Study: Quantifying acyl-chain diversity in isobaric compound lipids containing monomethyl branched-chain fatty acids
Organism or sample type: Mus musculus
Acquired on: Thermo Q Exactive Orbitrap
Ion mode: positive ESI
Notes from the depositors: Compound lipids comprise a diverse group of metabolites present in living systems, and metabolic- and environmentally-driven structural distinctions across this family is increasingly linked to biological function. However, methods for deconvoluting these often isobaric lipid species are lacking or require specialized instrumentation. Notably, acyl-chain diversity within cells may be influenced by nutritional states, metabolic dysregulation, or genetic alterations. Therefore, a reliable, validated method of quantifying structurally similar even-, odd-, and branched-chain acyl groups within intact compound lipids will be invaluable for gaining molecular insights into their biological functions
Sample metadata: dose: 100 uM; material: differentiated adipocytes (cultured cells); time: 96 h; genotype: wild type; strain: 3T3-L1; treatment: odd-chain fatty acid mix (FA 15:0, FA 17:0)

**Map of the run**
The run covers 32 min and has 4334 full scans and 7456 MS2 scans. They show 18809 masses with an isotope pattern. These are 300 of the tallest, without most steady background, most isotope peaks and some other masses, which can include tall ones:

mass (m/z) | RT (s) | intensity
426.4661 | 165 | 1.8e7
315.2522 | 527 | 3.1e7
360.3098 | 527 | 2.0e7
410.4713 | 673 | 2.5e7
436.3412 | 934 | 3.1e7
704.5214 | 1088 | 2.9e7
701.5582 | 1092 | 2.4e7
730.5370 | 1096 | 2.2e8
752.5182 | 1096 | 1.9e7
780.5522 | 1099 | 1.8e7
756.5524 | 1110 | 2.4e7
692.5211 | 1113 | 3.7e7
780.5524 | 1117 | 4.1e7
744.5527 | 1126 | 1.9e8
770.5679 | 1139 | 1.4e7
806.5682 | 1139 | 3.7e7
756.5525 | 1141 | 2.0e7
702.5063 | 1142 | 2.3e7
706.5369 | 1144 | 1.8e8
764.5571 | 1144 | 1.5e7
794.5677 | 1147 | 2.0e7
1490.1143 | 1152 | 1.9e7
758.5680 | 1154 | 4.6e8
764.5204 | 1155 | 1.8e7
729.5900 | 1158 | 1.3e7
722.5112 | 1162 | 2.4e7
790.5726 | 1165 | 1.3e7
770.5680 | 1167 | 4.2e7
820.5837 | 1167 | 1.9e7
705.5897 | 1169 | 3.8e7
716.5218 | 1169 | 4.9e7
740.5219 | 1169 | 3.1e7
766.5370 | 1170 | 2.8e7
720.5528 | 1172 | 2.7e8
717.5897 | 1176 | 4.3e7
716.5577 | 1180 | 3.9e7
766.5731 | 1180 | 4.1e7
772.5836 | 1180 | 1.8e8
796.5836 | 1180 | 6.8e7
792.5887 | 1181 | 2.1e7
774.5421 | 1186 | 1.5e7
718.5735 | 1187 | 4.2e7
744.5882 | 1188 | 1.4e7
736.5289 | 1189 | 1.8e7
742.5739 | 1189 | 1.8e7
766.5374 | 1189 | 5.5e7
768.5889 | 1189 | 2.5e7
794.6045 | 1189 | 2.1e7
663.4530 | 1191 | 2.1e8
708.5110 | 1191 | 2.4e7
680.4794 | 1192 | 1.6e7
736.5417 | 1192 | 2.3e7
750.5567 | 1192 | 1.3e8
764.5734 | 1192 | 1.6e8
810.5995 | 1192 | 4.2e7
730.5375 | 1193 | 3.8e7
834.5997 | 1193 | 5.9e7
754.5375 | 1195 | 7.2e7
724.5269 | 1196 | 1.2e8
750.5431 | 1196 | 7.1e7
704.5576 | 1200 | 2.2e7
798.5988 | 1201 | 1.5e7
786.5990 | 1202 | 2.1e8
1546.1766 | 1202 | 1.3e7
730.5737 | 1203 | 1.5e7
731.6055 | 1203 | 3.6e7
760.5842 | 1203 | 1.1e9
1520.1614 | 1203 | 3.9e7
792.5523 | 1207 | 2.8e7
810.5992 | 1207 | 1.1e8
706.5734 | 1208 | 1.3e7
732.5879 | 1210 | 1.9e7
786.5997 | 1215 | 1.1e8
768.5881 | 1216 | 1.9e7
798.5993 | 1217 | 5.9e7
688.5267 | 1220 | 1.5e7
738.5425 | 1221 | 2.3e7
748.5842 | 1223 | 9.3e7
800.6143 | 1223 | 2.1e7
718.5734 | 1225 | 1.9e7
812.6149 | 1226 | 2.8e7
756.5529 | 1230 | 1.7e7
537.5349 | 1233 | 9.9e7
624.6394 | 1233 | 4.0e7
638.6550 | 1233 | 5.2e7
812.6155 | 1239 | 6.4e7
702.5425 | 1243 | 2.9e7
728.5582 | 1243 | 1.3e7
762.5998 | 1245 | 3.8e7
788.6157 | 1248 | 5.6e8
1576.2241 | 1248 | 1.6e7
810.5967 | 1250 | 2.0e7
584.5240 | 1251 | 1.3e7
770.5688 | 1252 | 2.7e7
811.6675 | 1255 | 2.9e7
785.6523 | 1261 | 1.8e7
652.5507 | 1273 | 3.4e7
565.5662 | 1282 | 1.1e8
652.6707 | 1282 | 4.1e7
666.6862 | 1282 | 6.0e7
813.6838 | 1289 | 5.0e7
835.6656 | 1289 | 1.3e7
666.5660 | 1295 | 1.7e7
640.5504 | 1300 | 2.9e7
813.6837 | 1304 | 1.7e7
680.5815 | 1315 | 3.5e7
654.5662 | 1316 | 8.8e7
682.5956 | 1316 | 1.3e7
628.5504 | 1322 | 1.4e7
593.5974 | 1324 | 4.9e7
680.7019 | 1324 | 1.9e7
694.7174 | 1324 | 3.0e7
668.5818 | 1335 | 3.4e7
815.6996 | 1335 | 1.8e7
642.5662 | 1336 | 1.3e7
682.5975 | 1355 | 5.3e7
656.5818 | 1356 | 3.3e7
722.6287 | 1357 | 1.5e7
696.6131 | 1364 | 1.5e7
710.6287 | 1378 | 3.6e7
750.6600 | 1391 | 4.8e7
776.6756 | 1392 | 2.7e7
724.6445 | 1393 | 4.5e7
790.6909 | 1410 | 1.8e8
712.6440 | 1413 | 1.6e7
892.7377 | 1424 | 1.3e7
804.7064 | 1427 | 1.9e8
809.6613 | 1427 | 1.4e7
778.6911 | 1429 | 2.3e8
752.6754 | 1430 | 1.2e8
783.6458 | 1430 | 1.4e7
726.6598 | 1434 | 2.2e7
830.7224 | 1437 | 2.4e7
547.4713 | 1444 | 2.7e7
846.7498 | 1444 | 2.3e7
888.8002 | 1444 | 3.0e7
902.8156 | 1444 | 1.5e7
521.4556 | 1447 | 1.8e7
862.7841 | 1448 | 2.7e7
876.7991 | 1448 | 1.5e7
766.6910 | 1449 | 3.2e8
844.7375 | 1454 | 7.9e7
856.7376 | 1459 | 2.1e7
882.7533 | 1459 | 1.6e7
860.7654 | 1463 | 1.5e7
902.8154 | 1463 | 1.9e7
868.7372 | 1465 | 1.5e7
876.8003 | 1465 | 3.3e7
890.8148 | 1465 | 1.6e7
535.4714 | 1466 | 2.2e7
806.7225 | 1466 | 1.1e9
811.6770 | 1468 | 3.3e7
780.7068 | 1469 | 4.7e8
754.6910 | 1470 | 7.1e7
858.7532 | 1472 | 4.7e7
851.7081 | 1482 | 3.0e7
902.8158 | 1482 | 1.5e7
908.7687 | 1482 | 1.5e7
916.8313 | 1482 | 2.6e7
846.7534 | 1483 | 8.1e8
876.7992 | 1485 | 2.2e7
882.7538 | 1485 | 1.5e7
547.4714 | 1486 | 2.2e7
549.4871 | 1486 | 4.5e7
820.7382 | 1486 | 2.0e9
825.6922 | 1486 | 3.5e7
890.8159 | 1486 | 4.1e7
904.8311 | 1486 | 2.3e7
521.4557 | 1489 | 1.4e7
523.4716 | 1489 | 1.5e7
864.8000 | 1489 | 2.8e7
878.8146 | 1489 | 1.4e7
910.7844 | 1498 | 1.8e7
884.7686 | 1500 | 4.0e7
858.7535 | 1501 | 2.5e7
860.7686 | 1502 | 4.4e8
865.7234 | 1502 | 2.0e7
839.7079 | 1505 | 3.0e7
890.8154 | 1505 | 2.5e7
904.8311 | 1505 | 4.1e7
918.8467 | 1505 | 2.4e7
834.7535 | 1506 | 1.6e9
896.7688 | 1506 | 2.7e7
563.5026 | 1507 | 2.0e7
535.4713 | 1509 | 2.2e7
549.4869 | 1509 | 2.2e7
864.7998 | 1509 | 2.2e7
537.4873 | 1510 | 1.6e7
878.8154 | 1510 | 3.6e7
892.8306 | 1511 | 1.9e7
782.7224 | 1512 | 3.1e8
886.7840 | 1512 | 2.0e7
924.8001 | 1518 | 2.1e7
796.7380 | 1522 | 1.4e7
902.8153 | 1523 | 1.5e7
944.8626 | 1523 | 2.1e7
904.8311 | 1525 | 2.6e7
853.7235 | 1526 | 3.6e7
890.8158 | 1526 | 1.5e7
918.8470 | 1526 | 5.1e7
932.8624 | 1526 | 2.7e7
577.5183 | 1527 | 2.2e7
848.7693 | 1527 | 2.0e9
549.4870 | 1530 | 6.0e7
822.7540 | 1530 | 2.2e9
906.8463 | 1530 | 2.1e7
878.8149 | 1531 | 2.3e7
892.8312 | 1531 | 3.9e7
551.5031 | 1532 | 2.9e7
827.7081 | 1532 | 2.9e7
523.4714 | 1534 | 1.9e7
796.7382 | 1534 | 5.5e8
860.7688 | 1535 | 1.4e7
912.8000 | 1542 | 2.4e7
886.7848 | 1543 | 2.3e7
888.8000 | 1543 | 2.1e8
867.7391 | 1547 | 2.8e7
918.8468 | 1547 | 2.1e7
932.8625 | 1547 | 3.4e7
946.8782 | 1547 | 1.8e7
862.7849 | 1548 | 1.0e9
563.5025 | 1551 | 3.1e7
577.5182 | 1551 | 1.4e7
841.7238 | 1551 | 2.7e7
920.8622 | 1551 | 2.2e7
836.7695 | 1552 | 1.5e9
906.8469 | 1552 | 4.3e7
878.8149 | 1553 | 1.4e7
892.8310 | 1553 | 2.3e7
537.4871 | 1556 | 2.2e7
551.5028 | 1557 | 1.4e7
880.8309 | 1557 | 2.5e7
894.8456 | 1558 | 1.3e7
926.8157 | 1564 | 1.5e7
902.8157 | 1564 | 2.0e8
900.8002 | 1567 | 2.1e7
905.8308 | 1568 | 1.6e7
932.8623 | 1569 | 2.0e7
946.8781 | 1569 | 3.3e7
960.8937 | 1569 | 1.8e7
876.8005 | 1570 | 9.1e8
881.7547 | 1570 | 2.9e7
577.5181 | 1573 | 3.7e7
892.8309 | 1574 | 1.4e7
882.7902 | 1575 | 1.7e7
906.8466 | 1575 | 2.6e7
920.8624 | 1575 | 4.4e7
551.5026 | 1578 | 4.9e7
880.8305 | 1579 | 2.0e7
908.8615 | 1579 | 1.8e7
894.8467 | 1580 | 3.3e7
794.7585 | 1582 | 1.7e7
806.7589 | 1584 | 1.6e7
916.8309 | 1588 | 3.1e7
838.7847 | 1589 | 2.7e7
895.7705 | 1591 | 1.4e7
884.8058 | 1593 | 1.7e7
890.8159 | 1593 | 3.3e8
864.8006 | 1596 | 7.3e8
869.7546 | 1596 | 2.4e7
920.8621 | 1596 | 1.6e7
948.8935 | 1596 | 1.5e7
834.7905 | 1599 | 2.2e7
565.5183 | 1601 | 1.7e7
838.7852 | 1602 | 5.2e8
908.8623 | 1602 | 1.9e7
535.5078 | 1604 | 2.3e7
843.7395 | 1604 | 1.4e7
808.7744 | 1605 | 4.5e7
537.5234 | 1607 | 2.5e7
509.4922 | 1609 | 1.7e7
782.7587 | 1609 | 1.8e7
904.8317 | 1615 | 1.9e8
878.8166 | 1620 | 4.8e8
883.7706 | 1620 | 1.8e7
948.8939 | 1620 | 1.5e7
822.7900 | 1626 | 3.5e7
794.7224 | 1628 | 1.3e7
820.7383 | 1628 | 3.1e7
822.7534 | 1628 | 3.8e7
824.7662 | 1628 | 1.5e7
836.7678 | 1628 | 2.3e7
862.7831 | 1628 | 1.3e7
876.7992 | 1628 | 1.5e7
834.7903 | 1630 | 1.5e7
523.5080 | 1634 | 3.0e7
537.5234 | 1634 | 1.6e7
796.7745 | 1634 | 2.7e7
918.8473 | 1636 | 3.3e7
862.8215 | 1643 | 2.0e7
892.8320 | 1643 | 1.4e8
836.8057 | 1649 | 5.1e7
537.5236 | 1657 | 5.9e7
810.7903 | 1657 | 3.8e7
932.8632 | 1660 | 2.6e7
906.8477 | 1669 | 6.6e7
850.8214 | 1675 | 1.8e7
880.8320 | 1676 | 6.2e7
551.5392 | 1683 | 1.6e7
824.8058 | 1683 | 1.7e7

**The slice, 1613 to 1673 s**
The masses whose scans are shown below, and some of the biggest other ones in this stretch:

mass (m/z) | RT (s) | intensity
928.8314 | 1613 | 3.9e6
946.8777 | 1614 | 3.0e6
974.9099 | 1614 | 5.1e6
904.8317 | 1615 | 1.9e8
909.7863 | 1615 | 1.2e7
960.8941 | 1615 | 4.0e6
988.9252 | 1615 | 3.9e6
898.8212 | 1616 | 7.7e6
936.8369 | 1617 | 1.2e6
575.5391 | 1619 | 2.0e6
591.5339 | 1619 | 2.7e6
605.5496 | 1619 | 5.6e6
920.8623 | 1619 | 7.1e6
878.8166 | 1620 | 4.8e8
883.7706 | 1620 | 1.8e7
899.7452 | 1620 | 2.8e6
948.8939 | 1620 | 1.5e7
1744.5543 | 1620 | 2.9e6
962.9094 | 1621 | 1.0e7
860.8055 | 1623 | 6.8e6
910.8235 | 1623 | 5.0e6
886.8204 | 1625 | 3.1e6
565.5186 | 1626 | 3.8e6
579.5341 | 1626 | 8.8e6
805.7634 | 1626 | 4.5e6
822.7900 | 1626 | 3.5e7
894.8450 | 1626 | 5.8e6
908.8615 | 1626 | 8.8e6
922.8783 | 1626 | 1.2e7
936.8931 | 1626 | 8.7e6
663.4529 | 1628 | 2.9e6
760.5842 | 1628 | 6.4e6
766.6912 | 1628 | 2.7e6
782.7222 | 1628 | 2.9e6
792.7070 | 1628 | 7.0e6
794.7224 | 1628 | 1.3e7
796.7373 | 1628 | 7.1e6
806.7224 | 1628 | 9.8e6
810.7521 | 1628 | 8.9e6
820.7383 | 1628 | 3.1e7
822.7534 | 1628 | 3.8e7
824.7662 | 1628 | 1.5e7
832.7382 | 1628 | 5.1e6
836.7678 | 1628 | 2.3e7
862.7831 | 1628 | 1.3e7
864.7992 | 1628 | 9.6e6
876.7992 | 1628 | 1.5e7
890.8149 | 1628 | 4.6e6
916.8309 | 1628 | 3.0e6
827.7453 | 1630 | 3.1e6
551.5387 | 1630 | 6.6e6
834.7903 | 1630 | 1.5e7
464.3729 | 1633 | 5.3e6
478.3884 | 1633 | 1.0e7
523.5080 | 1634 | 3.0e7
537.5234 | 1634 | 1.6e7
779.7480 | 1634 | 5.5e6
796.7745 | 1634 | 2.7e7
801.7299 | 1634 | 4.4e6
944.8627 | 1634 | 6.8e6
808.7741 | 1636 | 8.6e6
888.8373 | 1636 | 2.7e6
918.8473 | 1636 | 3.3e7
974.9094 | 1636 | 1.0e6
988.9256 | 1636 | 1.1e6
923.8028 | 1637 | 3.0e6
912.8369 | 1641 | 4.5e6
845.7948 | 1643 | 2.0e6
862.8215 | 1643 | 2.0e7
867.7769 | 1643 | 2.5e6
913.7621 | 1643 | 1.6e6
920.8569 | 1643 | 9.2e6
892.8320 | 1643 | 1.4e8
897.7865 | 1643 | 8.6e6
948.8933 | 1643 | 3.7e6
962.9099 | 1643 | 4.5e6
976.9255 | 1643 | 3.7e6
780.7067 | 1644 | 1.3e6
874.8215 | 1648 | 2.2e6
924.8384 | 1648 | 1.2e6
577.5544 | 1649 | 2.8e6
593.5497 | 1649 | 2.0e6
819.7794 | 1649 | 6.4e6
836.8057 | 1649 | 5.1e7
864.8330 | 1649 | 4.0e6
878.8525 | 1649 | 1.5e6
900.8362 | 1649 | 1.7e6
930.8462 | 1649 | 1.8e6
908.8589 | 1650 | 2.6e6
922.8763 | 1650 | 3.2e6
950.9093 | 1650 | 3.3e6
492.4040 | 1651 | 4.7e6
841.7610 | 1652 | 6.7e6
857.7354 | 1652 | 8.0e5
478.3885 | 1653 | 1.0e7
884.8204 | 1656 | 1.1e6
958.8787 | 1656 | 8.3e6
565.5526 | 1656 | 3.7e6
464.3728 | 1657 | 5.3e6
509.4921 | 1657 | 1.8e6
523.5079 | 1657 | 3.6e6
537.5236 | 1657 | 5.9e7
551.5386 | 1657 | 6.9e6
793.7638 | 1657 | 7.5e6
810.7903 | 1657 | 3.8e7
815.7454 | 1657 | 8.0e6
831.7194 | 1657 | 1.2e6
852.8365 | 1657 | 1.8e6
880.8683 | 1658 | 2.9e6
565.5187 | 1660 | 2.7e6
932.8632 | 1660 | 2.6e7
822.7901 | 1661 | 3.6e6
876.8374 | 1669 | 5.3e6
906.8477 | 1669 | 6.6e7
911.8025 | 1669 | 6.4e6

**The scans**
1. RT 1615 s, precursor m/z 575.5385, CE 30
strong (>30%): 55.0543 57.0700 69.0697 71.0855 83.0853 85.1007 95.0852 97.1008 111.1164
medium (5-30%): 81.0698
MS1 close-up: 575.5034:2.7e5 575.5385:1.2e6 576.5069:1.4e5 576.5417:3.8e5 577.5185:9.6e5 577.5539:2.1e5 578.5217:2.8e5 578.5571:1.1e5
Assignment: Best ion formula, uncertain: C38H71O3+.
Annotated peaks: 111.1164: C8H15+; 97.1008: C7H13+; 95.0852: C7H11+; 85.1007: C6H13+; 83.0853: C6H11+; 81.0698: C6H9+; 71.0855: C5H11+; 69.0697: C5H9+; 57.0700: C4H9+; 55.0543: C4H7+

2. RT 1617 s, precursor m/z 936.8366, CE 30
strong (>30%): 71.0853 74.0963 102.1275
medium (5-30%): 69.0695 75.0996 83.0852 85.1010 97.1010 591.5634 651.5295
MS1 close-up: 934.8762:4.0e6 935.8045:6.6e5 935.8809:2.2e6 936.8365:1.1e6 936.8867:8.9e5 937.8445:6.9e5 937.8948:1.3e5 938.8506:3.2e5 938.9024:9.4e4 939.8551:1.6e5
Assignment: Best ion formula, uncertain: C61H110NO5+.
Annotated peaks: 97.1010: C7H13+; 85.1010: C6H13+; 83.0852: C6H11+; 71.0853: C5H11+; 69.0695: C5H9+

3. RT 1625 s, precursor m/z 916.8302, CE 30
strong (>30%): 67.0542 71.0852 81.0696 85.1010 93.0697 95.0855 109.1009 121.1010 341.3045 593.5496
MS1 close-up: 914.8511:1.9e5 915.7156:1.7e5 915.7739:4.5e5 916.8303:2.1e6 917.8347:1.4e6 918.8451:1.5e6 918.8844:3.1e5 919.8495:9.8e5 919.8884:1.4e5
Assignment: C58H110NO6+; most likely C58H106O6 as [M+NH4]+. No structure assigned. Likely class: Glycerolipids.
Annotated peaks: 593.5496: C38H73O4+; 341.3045: C21H41O3+; 121.1010: C9H13+; 109.1009: C8H13+; 95.0855: C7H11+; 93.0697: C7H9+; 85.1010: C6H13+; 81.0696: C6H9+; 71.0852: C5H11+; 67.0542: C5H7+

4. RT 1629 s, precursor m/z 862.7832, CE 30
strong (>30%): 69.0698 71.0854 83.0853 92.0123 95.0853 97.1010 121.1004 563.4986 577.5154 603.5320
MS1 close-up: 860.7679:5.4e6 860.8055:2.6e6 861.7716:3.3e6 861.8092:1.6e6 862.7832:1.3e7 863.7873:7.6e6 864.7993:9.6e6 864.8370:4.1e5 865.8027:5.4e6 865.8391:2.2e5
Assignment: Composition C54H104NO6+; not identified further. Likely class: Glycerolipids.
Annotated peaks: 603.5320: C39H71O4+; 121.1004: C9H13+; 97.1010: C7H13+; 95.0853: C7H11+; 83.0853: C6H11+; 71.0854: C5H11+; 69.0698: C5H9+

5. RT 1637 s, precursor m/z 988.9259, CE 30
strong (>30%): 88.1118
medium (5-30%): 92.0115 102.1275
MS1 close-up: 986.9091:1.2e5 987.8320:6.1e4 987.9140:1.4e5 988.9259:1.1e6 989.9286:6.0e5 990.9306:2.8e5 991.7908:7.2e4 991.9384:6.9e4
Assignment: Best ion formula, uncertain: C63H122NO6+. A better scan would help confirm this.

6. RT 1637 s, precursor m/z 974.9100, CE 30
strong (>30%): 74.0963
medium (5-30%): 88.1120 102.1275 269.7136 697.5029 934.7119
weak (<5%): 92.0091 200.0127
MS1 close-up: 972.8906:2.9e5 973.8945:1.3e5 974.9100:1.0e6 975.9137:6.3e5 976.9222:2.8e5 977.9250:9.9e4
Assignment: Best ion formula, uncertain: C62H120NO6+.

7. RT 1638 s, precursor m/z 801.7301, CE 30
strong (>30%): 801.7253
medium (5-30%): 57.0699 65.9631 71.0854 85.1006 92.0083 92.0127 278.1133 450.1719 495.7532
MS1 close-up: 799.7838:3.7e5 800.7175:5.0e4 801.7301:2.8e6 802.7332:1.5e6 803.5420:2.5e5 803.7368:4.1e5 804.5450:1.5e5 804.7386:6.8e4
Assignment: Composition C50H98NaO5+; not identified further. This ion alone may not settle the call.

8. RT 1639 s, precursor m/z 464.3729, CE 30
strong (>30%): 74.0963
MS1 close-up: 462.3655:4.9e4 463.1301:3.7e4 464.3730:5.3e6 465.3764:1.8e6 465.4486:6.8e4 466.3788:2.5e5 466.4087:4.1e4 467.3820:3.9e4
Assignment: Best ion formula, uncertain: C28H50NO4+.
Annotated peaks: 74.0963: C4H12N+

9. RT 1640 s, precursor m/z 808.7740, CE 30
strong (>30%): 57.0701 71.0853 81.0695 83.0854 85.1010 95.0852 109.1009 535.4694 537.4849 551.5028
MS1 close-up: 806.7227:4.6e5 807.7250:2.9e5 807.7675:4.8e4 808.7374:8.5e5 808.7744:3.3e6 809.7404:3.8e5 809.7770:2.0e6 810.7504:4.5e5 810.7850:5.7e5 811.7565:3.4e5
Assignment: Best ion formula, uncertain: C51H102NO5+.
Annotated peaks: 551.5028: C35H67O4+; 537.4849: C34H65O4+; 109.1009: C8H13+; 95.0852: C7H11+; 85.1010: C6H13+; 83.0854: C6H11+; 81.0695: C6H9+; 71.0853: C5H11+; 57.0701: C4H9+

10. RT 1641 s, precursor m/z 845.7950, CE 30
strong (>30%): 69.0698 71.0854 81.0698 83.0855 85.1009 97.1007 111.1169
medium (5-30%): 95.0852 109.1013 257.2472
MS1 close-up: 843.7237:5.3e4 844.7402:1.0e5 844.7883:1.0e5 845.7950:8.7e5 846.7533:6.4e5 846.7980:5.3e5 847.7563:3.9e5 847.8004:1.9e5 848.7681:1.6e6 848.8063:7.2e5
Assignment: Best ion formula, uncertain: C55H105O5+.
Annotated peaks: 257.2472: C16H33O2+; 111.1169: C8H15+; 109.1013: C8H13+; 97.1007: C7H13+; 95.0852: C7H11+; 85.1009: C6H13+; 83.0855: C6H11+; 81.0698: C6H9+; 71.0854: C5H11+; 69.0698: C5H9+

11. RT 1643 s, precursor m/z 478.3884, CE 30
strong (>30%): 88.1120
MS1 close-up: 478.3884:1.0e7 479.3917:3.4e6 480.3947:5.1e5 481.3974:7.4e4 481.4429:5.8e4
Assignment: Best ion formula, uncertain: C29H52NO4+.
Annotated peaks: 88.1120: C5H14N+

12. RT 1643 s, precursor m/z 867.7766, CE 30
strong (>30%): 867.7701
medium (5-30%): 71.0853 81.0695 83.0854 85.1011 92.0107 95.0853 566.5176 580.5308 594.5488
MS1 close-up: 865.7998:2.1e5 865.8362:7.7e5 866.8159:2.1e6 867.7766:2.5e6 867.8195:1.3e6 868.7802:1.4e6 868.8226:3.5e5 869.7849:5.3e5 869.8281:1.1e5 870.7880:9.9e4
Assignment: Appears at about the same time as scan 10, and together they fit one molecule, C55H104O5, as [M+H]+ there and [M+Na]+ here. Without that clue: By mass alone: 95.0853 C7H11+, 85.1011 C6H13+, 83.0854 C6H11+, 81.0695 C6H9+, 71.0853 C5H11+. Formula: undetermined. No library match.

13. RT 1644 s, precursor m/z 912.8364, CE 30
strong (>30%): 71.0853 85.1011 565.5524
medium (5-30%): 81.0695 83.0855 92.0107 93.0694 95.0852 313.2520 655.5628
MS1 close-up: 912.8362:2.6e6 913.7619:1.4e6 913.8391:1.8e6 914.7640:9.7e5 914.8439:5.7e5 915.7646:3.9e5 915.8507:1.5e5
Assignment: Best ion formula, uncertain: C59H110NO5+. This ion alone may not settle the call.
Annotated peaks: 655.5628: C43H75O4+; 565.5524: C37H73O3+; 313.2520: C22H33O+; 95.0852: C7H11+; 93.0694: C7H9+; 85.1011: C6H13+; 83.0855: C6H11+; 81.0695: C6H9+; 71.0853: C5H11+

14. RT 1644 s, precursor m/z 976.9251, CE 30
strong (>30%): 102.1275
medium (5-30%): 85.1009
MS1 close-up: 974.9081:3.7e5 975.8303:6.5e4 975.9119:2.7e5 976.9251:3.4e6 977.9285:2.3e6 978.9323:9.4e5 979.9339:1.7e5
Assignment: Best ion formula, uncertain: C62H122NO6+.
Annotated peaks: 85.1009: C6H13+

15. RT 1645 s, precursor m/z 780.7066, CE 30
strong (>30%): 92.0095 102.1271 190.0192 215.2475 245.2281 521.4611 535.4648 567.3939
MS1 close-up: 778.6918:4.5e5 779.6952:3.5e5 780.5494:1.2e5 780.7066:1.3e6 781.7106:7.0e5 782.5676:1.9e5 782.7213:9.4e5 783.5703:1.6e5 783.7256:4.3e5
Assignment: Best ion formula, uncertain: C48H94NO6+.

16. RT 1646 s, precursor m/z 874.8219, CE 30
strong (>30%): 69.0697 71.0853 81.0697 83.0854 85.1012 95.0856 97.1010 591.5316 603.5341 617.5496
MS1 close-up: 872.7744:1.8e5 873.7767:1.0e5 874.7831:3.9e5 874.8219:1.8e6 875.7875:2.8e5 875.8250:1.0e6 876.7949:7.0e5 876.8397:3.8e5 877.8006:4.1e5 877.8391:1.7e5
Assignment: Best ion formula, uncertain: C56H108NO5+.
Annotated peaks: 617.5496: C40H73O4+; 603.5341: C39H71O4+; 591.5316: C38H71O4+; 97.1010: C7H13+; 95.0856: C7H11+; 85.1012: C6H13+; 83.0854: C6H11+; 81.0697: C6H9+; 71.0853: C5H11+; 69.0697: C5H9+

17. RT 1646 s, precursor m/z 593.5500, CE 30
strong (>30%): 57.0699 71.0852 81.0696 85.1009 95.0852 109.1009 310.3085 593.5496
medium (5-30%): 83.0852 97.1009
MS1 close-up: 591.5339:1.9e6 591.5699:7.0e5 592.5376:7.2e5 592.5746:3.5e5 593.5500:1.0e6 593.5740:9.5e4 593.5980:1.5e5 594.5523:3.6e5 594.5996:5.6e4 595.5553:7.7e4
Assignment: Best ion formula, uncertain: C38H73O4+.
Annotated peaks: 593.5496: C38H73O4+ (precursor); 109.1009: C8H13+; 97.1009: C7H13+; 95.0852: C7H11+; 85.1009: C6H13+; 83.0852: C6H11+; 81.0696: C6H9+; 71.0852: C5H11+; 57.0699: C4H9+

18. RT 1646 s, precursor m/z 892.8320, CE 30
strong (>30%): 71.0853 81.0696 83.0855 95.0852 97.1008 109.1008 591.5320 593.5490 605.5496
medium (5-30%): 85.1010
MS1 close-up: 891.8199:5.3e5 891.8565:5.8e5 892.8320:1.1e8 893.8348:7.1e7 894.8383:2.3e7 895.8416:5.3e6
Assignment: [M+NH4]+ of TG 53:1, C56H106O6 (rule-based lipid annotation).
Annotated peaks: 605.5496: C39H73O4+; 593.5490: C38H73O4+; 591.5320: C38H71O4+; 109.1008: C8H13+; 97.1008: C7H13+; 95.0852: C7H11+; 85.1010: C6H13+; 83.0855: C6H11+; 81.0696: C6H9+; 71.0853: C5H11+

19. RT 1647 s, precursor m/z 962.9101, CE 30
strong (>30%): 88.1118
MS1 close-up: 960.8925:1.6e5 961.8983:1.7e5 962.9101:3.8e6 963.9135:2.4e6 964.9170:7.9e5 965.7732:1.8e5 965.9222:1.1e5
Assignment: Best ion formula, uncertain: C61H120NO6+.

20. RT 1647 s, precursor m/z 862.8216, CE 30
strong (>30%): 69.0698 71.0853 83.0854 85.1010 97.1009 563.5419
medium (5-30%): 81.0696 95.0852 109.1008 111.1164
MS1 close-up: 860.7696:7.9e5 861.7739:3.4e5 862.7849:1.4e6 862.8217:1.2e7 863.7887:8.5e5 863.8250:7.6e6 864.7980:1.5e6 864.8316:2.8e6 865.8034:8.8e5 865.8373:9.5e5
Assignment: Appears at about the same time as scan 10, and the two masses fit one molecule, C55H104O5, as [M+H]+ there and [M+NH4]+ here. That would make the ion C55H108NO5+.
Annotated peaks: 111.1164: C8H15+; 109.1008: C8H13+; 97.1009: C7H13+; 95.0852: C7H11+; 85.1010: C6H13+; 83.0854: C6H11+; 81.0696: C6H9+; 71.0853: C5H11+; 69.0698: C5H9+

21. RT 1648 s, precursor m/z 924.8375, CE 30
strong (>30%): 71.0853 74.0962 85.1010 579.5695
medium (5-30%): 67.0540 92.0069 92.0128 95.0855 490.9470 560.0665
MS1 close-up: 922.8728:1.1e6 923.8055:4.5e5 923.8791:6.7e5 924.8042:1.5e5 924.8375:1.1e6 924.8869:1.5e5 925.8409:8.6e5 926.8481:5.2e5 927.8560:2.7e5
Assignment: By mass alone: 95.0855 C7H11+, 85.1010 C6H13+, 74.0962 C4H12N+, 71.0853 C5H11+, 67.0540 C5H7+. Formula: undetermined. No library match.

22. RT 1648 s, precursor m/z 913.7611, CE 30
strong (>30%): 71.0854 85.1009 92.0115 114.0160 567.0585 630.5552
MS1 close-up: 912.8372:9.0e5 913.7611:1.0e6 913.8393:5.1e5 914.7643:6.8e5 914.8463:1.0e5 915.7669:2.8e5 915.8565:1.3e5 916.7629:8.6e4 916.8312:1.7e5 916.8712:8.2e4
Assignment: Comes out with scan 18, and together they fit one molecule, C56H106O6, as [M+NH4]+ there and [M+K]+ here. So this ion is probably C56H106KO6+.
Annotated peaks: 630.5552: C41H74O4+•; 85.1009: C6H13+; 71.0854: C5H11+

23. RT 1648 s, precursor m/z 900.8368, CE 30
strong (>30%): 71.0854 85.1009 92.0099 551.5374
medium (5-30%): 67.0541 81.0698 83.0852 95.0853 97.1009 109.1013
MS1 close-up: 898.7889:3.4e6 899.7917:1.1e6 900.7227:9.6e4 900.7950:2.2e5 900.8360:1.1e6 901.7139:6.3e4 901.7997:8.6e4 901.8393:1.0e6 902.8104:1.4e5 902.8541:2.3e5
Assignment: By mass alone: 109.1013 C8H13+, 97.1009 C7H13+, 95.0853 C7H11+, 85.1009 C6H13+, 83.0852 C6H11+, 81.0698 C6H9+, 71.0854 C5H11+, 67.0541 C5H7+. Formula: undetermined. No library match.

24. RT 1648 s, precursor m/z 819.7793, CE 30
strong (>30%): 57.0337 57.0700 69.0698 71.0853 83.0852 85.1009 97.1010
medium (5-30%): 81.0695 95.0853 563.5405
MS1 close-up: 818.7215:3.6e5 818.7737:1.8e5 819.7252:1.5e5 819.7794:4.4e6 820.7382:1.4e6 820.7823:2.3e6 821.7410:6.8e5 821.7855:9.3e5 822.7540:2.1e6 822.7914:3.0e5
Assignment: C53H103O5+; most likely C53H102O5 as [M+H]+. No structure assigned.
Annotated peaks: 97.1010: C7H13+; 95.0853: C7H11+; 85.1009: C6H13+; 83.0852: C6H11+; 81.0695: C6H9+; 71.0853: C5H11+; 69.0698: C5H9+; 57.0700: C4H9+; 57.0337: C3H5O+

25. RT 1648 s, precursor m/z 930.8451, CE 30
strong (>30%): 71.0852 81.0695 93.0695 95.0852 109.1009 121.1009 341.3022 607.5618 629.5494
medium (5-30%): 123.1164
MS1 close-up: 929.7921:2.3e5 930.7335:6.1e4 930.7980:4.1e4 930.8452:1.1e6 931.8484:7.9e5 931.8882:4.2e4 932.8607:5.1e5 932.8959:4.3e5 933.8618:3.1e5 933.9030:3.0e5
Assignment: Composition C59H112NO6+; not identified further.
Annotated peaks: 629.5494: C41H73O4+; 123.1164: C9H15+; 121.1009: C9H13+; 109.1009: C8H13+; 95.0852: C7H11+; 93.0695: C7H9+; 81.0695: C6H9+; 71.0852: C5H11+

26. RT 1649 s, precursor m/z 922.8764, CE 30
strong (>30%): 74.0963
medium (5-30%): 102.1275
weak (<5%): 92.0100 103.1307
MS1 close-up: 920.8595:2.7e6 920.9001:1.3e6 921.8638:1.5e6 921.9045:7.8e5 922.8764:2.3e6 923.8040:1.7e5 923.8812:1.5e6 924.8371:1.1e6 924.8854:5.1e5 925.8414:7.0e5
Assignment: By mass alone: 102.1275 C6H16N+, 74.0963 C4H12N+. Formula: undetermined. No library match.

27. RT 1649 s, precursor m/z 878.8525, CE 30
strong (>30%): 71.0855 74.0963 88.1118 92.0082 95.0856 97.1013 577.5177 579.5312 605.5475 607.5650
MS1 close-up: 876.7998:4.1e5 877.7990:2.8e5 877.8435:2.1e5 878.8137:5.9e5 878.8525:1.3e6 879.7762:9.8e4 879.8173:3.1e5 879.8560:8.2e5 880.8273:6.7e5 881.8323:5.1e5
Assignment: Best ion formula, uncertain: C56H112NO5+.

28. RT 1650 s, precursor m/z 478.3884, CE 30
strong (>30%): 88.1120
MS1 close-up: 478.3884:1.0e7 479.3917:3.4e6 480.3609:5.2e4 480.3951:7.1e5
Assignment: Best ion formula, uncertain: C29H52NO4+.
Annotated peaks: 88.1120: C5H14N+

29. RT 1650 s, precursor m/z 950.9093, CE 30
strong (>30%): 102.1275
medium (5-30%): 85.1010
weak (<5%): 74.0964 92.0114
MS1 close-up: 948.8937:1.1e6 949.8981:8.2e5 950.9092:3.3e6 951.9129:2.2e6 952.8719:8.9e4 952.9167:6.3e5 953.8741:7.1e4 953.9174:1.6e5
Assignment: Best ion formula, uncertain: C60H120NO6+.
Annotated peaks: 85.1010: C6H13+

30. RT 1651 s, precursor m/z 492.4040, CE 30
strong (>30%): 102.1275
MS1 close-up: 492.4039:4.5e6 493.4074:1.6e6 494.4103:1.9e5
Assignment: Best ion formula, uncertain: C30H54NO4+.

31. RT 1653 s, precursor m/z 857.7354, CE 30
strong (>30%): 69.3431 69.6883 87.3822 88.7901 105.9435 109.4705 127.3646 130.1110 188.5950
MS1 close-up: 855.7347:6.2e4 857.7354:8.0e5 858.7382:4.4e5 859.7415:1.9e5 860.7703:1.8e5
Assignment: Composition C53H102KO5+; not identified further. This ion alone may not settle the call. Much of the strong signal is not assigned to this ion.

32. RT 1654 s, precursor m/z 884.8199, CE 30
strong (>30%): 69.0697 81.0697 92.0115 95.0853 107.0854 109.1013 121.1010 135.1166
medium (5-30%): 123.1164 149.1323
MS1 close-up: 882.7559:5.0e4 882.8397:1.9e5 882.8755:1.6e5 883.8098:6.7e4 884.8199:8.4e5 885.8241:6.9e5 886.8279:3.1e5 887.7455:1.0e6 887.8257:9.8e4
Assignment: By mass alone: 149.1323 C11H17+, 135.1166 C10H15+, 123.1164 C9H15+, 121.1010 C9H13+, 109.1013 C8H13+, 107.0854 C8H11+, 95.0853 C7H11+, 81.0697 C6H9+, 69.0697 C5H9+. Formula: undetermined. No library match.

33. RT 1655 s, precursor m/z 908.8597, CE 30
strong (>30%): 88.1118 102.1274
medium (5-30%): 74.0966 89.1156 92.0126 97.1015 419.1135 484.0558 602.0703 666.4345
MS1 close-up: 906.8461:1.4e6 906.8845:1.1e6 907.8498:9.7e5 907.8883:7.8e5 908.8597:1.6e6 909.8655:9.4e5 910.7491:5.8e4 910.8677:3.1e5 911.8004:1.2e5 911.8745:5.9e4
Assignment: By mass alone: 102.1274 C6H16N+, 88.1118 C5H14N+, 74.0966 C4H12N+. Formula: undetermined. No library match.

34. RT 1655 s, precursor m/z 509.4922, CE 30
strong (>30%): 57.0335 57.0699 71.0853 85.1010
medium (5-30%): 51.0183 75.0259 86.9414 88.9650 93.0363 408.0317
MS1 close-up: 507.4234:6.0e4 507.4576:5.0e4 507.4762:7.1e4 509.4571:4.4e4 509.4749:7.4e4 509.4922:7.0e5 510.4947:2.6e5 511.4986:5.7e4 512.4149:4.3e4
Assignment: Best ion formula, uncertain: C33H65O3+.
Annotated peaks: 85.1010: C6H13+; 71.0853: C5H11+; 57.0699: C4H9+; 57.0335: C3H5O+

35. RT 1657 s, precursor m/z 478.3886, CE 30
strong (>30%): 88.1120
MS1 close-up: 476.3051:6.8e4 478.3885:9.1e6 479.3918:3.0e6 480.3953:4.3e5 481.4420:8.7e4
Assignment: Best ion formula, uncertain: C29H52NO4+.
Annotated peaks: 88.1120: C5H14N+

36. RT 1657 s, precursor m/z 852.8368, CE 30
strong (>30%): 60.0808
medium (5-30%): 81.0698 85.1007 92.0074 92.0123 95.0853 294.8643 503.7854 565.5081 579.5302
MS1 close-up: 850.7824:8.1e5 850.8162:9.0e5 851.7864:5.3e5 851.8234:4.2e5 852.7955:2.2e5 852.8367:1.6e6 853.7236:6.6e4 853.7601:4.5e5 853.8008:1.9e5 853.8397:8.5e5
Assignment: Best ion formula, uncertain: C54H110NO5+. A better scan would help confirm this.
Annotated peaks: 95.0853: C7H11+; 85.1007: C6H13+; 81.0698: C6H9+

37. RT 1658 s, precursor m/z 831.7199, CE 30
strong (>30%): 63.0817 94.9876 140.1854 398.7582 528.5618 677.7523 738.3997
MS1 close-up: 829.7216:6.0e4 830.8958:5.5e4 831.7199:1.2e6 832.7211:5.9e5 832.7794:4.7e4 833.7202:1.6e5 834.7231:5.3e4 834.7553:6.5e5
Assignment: Best ion formula, uncertain: C51H100KO5+. This ion alone may not settle the call. Much of the strong signal is not assigned to this ion.

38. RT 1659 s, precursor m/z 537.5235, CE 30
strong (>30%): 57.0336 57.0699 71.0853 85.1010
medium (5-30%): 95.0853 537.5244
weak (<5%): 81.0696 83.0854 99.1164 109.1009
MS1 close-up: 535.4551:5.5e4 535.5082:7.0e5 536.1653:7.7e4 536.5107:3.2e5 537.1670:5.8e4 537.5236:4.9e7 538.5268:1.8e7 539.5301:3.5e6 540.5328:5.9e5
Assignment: Best ion formula, uncertain: C35H69O3+.
Annotated peaks: 537.5244: C35H69O3+ (precursor); 95.0853: C7H11+; 85.1010: C6H13+; 71.0853: C5H11+; 57.0699: C4H9+; 57.0336: C3H5O+

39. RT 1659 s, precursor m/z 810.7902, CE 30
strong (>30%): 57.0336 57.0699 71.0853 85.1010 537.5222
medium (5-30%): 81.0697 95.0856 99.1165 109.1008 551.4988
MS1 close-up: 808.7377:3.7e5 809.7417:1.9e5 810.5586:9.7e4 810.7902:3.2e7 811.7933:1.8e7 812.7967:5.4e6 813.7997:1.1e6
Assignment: Appears at about the same time as scan 37, and together they fit one molecule, C51H100O5, as [M+K]+ there and [M+NH4]+ here. The ion is then C51H104NO5+.
Annotated peaks: 537.5222: C35H69O3+; 109.1008: C8H13+; 99.1165: C7H15+; 95.0856: C7H11+; 85.1010: C6H13+; 81.0697: C6H9+; 71.0853: C5H11+; 57.0699: C4H9+; 57.0336: C3H5O+

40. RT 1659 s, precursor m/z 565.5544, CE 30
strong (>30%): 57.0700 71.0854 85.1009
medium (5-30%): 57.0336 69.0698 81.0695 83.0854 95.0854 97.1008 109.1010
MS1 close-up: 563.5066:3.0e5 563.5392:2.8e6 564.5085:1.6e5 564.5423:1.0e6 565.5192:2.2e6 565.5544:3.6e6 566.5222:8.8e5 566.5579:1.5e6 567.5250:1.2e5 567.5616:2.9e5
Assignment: Tentative formulas, best first: C37H73O3+, score 0.89. If right, neutral C37H72O3, [M+H]+. If C37H73O3+: fragments: 109.1010 C8H13+, 97.1008 C7H13+, 95.0854 C7H11+, 85.1009 C6H13+, 83.0854 C6H11+, 81.0695 C6H9+, 71.0854 C5H11+, 69.0698 C5H9+, 57.0700 C4H9+, 57.0336 C3H5O+. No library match.

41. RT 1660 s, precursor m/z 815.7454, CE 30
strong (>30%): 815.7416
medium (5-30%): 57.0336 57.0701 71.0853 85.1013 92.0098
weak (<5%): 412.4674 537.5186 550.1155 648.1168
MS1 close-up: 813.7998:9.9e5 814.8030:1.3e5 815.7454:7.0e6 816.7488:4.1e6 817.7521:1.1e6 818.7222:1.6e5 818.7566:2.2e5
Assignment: Comes out with scan 39, and together they fit one molecule, C51H100O5, as [M+NH4]+ there and [M+Na]+ here. The ion is then C51H100NaO5+.
Annotated peaks: 815.7416: C51H100NaO5+ (precursor); 85.1013: C6H13+; 71.0853: C5H11+; 57.0701: C4H9+; 57.0336: C3H5O+

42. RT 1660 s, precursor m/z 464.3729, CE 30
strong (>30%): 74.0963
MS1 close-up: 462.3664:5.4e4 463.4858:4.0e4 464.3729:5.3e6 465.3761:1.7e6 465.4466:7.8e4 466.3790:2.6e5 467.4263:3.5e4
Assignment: Best ion formula, uncertain: C28H50NO4+.
Annotated peaks: 74.0963: C4H12N+

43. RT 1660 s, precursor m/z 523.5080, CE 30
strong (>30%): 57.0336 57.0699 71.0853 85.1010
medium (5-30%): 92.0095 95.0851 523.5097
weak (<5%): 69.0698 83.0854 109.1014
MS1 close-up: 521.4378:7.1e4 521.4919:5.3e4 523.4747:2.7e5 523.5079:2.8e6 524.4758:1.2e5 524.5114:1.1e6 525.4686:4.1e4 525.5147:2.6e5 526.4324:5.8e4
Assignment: Best ion formula, uncertain: C34H67O3+.
Annotated peaks: 523.5097: C34H67O3+ (precursor); 95.0851: C7H11+; 85.1010: C6H13+; 83.0854: C6H11+; 71.0853: C5H11+; 57.0699: C4H9+; 57.0336: C3H5O+

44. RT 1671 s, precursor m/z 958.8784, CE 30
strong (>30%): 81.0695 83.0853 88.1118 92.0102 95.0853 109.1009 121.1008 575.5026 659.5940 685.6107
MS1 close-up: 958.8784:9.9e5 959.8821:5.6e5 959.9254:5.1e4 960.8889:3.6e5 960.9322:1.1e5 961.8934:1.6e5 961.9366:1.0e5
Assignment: Composition C61H116NO6+; not identified further.
Annotated peaks: 685.6107: C45H81O4+; 659.5940: C43H79O4+; 575.5026: C37H67O4+; 121.1008: C9H13+; 109.1009: C8H13+; 95.0853: C7H11+; 83.0853: C6H11+; 81.0695: C6H9+

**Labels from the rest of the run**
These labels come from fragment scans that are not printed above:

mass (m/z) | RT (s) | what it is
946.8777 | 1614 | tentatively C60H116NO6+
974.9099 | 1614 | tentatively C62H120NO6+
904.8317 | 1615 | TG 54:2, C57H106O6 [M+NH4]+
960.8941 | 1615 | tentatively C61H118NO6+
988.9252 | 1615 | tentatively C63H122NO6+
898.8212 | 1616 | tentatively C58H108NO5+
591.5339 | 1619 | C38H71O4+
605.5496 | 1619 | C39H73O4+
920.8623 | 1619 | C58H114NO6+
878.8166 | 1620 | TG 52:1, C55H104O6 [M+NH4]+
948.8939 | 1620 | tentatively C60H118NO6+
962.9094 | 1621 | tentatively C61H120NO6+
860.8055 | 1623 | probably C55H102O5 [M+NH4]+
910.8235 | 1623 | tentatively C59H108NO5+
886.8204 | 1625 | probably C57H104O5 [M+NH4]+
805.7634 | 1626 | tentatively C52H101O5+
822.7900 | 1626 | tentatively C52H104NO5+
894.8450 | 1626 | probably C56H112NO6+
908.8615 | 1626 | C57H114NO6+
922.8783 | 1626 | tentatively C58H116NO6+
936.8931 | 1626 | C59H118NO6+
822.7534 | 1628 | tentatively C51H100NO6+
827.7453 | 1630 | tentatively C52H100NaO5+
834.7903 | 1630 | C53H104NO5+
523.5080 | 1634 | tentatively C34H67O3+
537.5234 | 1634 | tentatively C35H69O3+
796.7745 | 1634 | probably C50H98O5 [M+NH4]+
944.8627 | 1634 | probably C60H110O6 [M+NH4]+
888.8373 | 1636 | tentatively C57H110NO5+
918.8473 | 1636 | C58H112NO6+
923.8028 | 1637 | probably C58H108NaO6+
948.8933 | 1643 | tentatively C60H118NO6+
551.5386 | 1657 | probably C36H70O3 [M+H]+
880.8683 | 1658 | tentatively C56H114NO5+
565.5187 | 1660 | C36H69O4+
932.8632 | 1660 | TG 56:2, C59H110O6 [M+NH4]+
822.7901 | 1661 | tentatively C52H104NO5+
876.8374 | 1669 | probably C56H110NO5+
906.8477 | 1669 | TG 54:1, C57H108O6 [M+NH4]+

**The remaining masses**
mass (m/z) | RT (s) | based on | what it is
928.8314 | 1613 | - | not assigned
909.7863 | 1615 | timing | probably [M+Na]+ of the molecule that gives 904.8317 (TG 54:2)
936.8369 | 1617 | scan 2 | tentatively C61H110NO5+
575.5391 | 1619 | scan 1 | tentatively C38H71O3+
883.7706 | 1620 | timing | probably [M+Na]+ of the molecule that gives 878.8166 (TG 52:1)
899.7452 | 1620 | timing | probably [M+K]+ of the molecule that gives 878.8166 (TG 52:1)
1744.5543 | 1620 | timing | probably [2M+Na]+ of the molecule that gives 878.8166 (TG 52:1)
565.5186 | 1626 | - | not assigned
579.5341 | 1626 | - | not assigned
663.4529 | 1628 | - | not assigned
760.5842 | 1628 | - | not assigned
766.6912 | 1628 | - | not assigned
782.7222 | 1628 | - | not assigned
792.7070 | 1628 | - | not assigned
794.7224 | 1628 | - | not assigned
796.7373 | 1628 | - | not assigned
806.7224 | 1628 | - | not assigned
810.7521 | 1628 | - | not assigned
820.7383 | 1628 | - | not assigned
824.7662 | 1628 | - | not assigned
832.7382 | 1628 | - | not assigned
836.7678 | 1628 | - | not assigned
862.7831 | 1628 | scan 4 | C54H104NO6+
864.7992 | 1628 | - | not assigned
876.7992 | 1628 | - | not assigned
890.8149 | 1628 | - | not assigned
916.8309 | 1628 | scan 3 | probably C58H106O6 [M+NH4]+
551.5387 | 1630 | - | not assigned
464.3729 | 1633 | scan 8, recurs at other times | tentatively C28H50NO4+ (perhaps background, or a peak's tail)
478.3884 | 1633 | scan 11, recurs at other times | tentatively C29H52NO4+ (perhaps background, or a peak's tail)
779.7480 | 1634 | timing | probably [M+H]+ of the molecule that gives 796.7745 (C50H98O5)
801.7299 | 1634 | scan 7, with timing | probably [M+Na]+ of the molecule that gives 796.7745 (C50H98O5)
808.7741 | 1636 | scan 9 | tentatively C51H102NO5+
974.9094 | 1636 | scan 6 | tentatively C62H120NO6+
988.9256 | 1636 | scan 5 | tentatively C63H122NO6+
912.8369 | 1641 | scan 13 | tentatively C59H110NO5+
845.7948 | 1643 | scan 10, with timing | probably [M+H]+ of the molecule that gives 862.8215 (tentatively C55H104O5)
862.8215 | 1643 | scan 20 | tentatively C55H108NO5+, which with 845.7948 and 867.7769 fits [M+NH4]+ of C55H104O5
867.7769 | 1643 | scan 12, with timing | probably [M+Na]+ of the molecule that gives 862.8215 (tentatively C55H104O5)
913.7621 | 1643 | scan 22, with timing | probably [M+K]+ of the molecule that gives 892.8320 (TG 53:1)
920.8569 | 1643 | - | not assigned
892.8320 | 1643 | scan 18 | TG 53:1, C56H106O6 [M+NH4]+
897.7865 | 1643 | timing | probably [M+Na]+ of the molecule that gives 892.8320 (TG 53:1)
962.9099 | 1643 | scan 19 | tentatively C61H120NO6+
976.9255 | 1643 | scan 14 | tentatively C62H122NO6+
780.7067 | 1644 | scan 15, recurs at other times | tentatively C48H94NO6+ (perhaps background, or a peak's tail)
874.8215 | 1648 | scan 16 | tentatively C56H108NO5+
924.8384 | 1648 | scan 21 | not assigned
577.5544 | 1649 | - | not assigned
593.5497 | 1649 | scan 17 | tentatively C38H73O4+
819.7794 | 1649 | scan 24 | probably C53H102O5 [M+H]+
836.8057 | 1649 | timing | probably [M+NH4]+ of the molecule that gives 819.7794 (C53H102O5)
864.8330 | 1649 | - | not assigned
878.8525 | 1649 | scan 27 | tentatively C56H112NO5+
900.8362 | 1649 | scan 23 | not assigned
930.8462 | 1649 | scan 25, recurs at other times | C59H112NO6+ (perhaps background, or a peak's tail)
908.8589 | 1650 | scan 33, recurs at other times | not assigned (perhaps background, or a peak's tail)
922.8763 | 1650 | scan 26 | not assigned
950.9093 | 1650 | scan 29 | tentatively C60H120NO6+
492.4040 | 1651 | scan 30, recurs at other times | tentatively C30H54NO4+ (perhaps background, or a peak's tail)
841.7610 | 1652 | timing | probably [M+Na]+ of the molecule that gives 857.7354 (C53H102O5)
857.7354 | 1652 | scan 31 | probably C53H102KO5+ (the spectrum may be mixed), which with 841.7610 fits [M+K]+ of C53H102O5
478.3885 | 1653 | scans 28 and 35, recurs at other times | tentatively C29H52NO4+ (perhaps background, or a peak's tail)
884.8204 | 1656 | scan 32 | not assigned
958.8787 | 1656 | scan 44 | C61H116NO6+
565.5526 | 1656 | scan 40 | not assigned
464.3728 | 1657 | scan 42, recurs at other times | tentatively C28H50NO4+ (perhaps background, or a peak's tail)
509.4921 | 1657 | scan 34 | tentatively C33H65O3+
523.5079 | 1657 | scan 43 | tentatively C34H67O3+
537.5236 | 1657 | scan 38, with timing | C35H69O3+, probably an in-source fragment of the molecule that gives 810.7903 (C51H100O5)
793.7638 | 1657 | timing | probably [M+H]+ of the molecule that gives 810.7903 (C51H100O5)
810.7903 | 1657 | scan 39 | probably C51H100O5 [M+NH4]+
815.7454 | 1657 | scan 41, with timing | probably [M+Na]+ of the molecule that gives 810.7903 (C51H100O5)
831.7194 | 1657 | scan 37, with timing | probably [M+K]+ of the molecule that gives 810.7903 (C51H100O5)
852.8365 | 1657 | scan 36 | tentatively C54H110NO5+
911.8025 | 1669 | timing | probably [M+Na]+ of the molecule that gives 906.8477 (TG 54:1)

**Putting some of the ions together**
- At 1615 s, 2 masses probably come from one molecule, TG 54:2 (C57H106O6): 904.8317 [M+NH4]+ and 909.7863 [M+Na]+.
- At 1620 s, 4 masses probably come from one molecule, TG 52:1 (C55H104O6): 878.8166 [M+NH4]+, 883.7706 [M+Na]+, 899.7452 [M+K]+ and 1744.5543 [2M+Na]+.
- At 1634 s, 3 masses probably come from one molecule, C50H98O5: 796.7745 [M+NH4]+, 779.7480 [M+H]+ and 801.7299 [M+Na]+.
- At 1643 s, 3 masses probably come from one molecule, C55H104O5: 862.8215 [M+NH4]+, 845.7948 [M+H]+ and 867.7769 [M+Na]+.
- At 1643 s, 3 masses probably come from one molecule, TG 53:1 (C56H106O6): 892.8320 [M+NH4]+, 897.7865 [M+Na]+ and 913.7621 [M+K]+.
- At 1649 s, 2 masses probably come from one molecule, C53H102O5: 819.7794 [M+H]+ and 836.8057 [M+NH4]+.
- At 1652 s, 2 masses probably come from one molecule, C53H102O5: 857.7354 [M+K]+ and 841.7610 [M+Na]+.
- At 1657 s, 5 masses probably come from one molecule, C51H100O5: 810.7903 [M+NH4]+, 793.7638 [M+H]+, 815.7454 [M+Na]+, 831.7194 [M+K]+ and 537.5236 fragment.
- At 1669 s, 2 masses probably come from one molecule, TG 54:1 (C57H108O6): 906.8477 [M+NH4]+ and 911.8025 [M+Na]+.